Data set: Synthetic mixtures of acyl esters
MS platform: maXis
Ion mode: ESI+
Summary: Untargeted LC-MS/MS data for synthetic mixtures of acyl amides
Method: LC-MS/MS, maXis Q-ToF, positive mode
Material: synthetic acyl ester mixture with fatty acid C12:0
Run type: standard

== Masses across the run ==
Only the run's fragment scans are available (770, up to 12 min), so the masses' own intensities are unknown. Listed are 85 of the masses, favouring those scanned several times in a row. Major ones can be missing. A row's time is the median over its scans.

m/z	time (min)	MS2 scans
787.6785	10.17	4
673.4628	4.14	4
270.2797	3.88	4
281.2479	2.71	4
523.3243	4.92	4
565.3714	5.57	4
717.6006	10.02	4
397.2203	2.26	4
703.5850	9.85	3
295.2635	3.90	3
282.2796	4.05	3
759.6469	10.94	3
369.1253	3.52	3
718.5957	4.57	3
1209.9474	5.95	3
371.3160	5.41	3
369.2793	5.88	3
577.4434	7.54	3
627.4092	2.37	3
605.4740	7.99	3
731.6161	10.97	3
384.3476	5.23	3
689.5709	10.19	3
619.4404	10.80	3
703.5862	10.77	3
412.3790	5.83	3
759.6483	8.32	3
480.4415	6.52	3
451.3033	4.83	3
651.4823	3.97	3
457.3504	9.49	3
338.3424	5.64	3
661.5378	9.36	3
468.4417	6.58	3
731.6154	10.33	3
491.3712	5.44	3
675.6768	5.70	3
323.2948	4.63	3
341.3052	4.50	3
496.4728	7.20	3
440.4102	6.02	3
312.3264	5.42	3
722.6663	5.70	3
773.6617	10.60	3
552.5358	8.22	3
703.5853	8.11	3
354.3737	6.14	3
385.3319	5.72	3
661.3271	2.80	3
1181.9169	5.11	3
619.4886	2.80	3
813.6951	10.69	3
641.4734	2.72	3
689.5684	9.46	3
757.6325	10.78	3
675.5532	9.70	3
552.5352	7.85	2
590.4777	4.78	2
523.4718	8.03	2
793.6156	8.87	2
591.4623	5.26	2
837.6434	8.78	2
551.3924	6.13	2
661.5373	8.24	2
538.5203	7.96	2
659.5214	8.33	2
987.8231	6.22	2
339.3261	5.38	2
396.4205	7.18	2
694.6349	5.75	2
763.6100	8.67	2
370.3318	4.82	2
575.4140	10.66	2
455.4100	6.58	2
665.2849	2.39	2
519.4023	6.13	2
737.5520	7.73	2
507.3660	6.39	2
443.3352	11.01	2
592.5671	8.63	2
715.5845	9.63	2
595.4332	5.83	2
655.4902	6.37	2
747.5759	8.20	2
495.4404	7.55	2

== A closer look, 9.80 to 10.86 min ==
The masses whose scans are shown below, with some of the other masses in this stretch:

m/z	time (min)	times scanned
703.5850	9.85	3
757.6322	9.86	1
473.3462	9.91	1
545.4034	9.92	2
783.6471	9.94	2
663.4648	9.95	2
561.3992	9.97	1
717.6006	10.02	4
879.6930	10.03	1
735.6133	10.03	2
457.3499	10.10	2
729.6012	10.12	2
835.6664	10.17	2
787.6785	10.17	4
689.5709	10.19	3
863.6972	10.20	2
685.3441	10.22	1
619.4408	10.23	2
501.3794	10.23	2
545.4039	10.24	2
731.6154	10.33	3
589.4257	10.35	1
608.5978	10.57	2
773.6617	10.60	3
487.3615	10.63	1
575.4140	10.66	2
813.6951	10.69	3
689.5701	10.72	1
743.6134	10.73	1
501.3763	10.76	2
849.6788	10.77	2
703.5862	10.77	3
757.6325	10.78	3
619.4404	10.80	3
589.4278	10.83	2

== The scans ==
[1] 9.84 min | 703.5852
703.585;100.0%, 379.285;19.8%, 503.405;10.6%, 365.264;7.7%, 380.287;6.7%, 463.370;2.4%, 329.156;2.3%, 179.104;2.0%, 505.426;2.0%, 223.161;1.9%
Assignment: Ion C42H80NaO6+, likely [M+Na]+ of C42H80O6; structure open.

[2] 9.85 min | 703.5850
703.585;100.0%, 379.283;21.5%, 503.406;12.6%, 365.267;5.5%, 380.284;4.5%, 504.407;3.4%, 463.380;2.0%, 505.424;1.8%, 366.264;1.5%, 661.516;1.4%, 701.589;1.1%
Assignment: Ion C42H80NaO6+, likely [M+Na]+ of C42H80O6; structure open. Estimated probability 0.94. Likely class: Glycerolipids.
Peak assignments:
  365.267 C20H38NaO4+
  463.380 C29H51O4+
  503.406 C30H56NaO4+
  703.585 C42H80NaO6+ (precursor)
Possible structures for C42H80O6 [M+Na]+ (probability):
  2,2-bis(dodecanoyloxymethyl)butyl dodecanoate, CCCCCCCCCCCC(=O)OCC(CC)(COC(=O)CCCCCCCCCCC)COC(=O)CCCCCCCCCCC 0.19
  other 0.81

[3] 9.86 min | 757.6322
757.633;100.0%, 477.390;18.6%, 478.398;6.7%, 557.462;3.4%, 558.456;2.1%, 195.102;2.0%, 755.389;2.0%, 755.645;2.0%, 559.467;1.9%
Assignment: Best ion formula, uncertain: C46H86NaO6+. Estimated probability 0.55.
Peak assignments:
  195.102 C11H15O3+
  477.390 C28H54NaO4+
  757.633 C46H86NaO6+ (precursor)

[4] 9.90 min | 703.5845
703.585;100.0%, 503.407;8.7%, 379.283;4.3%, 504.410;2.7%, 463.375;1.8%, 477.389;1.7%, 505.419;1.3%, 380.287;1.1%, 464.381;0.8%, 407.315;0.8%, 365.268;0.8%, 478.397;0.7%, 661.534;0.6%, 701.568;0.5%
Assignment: Ion C42H80NaO6+, likely [M+Na]+ of C42H80O6; structure open. Estimated probability 0.91.
Peak assignments:
  365.268 C22H37O4+
  379.283 C21H40NaO4+
  463.375 C27H52NaO4+
  503.407 C30H56NaO4+
  703.585 C42H80NaO6+ (precursor)
Possible structures for C42H80O6 [M+Na]+ (probability):
  2,2-bis(dodecanoyloxymethyl)butyl dodecanoate, CCCCCCCCCCCC(=O)OCC(CC)(COC(=O)CCCCCCCCCCC)COC(=O)CCCCCCCCCCC 0.19
  other 0.81

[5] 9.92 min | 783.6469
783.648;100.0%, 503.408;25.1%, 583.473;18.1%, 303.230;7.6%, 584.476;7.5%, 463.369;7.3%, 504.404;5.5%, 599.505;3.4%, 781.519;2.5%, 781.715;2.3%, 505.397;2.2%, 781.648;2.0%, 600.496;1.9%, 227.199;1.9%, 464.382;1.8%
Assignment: Ion C48H88NaO6+, likely [M+Na]+ of C48H88O6; structure open. Estimated probability 0.97. Likely class: Glycerolipids.
Peak assignments:
  303.230 C18H32NaO2+
  503.408 C30H56NaO4+
  599.505 C39H67O4+
  783.648 C48H88NaO6+ (precursor)

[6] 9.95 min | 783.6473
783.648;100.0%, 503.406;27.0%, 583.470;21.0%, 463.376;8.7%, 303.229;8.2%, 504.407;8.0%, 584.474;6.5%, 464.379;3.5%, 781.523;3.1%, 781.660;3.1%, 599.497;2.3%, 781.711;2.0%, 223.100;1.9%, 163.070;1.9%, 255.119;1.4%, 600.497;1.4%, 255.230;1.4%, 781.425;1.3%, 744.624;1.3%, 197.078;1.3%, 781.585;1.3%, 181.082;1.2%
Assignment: Ion C48H88NaO6+, likely [M+Na]+ of C48H88O6; structure open. Estimated probability 0.96. Likely class: Glycerolipids.
Peak assignments:
  197.078 C8H14NaO4+
  303.229 C18H32NaO2+
  463.376 C27H52NaO4+
  503.406 C30H56NaO4+
  583.470 C36H64NaO4+
  783.648 C48H88NaO6+ (precursor)

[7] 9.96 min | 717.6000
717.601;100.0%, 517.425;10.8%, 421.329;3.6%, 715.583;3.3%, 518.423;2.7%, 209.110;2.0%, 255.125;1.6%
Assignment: Ion C43H82NaO6+, likely [M+Na]+ of C43H82O6; structure open. Estimated probability 0.91. Likely class: Glycerolipids.
Peak assignments:
  421.329 C24H46NaO4+
  517.425 C31H58NaO4+
  717.601 C43H82NaO6+ (precursor)

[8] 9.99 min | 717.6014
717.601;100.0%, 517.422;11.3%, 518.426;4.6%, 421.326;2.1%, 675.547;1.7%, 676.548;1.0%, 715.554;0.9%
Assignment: Best ion formula, uncertain: C43H82NaO6+. This scan alone may not settle the call. Estimated probability 0.70.
Peak assignments:
  517.422 C31H58NaO4+
  717.601 C43H82NaO6+ (precursor)

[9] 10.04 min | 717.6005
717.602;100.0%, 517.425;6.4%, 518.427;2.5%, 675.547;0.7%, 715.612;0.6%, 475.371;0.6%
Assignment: Composition C43H82NaO6+; not identified further.

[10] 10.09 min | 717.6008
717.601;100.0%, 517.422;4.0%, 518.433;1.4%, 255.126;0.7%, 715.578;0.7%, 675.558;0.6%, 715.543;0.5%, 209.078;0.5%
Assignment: Ion C43H82NaO6+, likely [M+Na]+ of C43H82O6; structure open. Estimated probability 0.92. Likely class: Glycerolipids.
Peak assignments:
  209.078 C9H14NaO4+
  517.422 C31H58NaO4+
  717.601 C43H82NaO6+ (precursor)

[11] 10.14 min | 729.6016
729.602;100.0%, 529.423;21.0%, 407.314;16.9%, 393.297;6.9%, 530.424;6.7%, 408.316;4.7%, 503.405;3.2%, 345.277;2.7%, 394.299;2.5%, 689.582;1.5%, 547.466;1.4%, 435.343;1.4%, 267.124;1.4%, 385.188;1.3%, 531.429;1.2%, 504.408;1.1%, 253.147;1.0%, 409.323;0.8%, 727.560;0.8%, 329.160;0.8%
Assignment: Ion C44H82NaO6+, likely [M+Na]+ of C44H82O6; structure open. Estimated probability 0.82.
Peak assignments:
  345.277 C21H38NaO2+
  393.297 C22H42NaO4+
  407.314 C23H44NaO4+
  435.343 C25H48NaO4+
  529.423 C32H58NaO4+
  729.602 C44H82NaO6+ (precursor)

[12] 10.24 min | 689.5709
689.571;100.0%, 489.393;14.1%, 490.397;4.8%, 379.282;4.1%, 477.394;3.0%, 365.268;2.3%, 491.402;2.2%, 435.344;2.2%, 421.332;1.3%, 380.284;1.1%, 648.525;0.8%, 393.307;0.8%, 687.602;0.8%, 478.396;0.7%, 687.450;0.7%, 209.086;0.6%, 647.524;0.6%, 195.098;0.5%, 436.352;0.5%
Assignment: Best ion formula, uncertain: C41H78NaO6+.

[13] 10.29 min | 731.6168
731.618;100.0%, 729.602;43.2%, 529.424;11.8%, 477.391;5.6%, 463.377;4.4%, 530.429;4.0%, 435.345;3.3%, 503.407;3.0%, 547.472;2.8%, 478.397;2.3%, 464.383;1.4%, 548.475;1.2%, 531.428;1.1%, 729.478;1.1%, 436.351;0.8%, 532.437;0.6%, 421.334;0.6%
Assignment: Best ion formula, uncertain: C44H84NaO6+. This scan alone may not settle the call.

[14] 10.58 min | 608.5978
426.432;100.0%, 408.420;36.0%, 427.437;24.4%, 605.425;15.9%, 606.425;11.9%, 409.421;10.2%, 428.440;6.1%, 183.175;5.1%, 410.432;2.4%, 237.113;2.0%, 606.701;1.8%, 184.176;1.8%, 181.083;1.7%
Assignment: Best ion formula, uncertain: C39H78NO3+. Estimated probability 0.73.
Peak assignments:
  183.175 C12H23O+
  408.420 C27H54NO+
  426.432 C27H56NO2+ (loss of C12H22O)

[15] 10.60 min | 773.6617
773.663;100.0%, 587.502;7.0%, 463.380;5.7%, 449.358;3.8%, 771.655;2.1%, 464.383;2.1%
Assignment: Best ion formula, uncertain: C47H90NaO6+. This scan alone may not settle the call. Estimated probability 0.69.
Peak assignments:
  463.380 C29H51O4+
  587.502 C36H68NaO4+ (loss of C11H22O2)
  773.663 C47H90NaO6+ (precursor)

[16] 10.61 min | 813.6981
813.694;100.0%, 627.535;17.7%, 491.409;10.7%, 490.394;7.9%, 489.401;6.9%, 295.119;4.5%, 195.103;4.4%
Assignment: Best ion formula, uncertain: C52H93O6+.
Peak assignments:
  491.409 C31H55O4+
  627.535 C41H71O4+ (loss of C11H22O2)
  813.694 C52H93O6+ (precursor)

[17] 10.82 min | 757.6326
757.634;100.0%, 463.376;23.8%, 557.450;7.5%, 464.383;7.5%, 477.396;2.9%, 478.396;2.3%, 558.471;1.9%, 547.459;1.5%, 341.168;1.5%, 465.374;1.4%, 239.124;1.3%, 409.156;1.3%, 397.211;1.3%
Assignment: Best ion formula, uncertain: C46H86NaO6+.
Peak assignments:
  239.124 C11H20NaO4+
  463.376 C27H52NaO4+
  757.634 C46H86NaO6+ (precursor)

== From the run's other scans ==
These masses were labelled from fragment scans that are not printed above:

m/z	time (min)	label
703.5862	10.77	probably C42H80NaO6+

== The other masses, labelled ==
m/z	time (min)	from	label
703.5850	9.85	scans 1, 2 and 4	probably C42H80O6 [M+Na]+
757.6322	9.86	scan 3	tentatively C46H86NaO6+
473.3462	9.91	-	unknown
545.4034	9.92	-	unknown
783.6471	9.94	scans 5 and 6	probably C48H88O6 [M+Na]+
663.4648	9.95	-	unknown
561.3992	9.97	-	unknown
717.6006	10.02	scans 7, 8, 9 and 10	probably C43H82O6 [M+Na]+
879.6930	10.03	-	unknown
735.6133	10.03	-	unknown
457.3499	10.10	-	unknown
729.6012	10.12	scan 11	probably C44H82O6 [M+Na]+
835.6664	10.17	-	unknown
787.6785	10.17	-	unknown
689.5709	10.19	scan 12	tentatively C41H78NaO6+
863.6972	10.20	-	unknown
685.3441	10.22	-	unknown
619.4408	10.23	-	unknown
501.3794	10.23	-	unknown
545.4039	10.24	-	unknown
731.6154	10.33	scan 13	tentatively C44H84NaO6+
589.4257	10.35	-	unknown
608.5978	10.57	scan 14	tentatively C39H78NO3+
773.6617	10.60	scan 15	tentatively C47H90NaO6+
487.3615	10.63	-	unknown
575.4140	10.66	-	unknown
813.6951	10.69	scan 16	tentatively C52H93O6+
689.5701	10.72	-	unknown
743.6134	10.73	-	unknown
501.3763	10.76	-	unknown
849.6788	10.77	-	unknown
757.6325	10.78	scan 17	tentatively C46H86NaO6+
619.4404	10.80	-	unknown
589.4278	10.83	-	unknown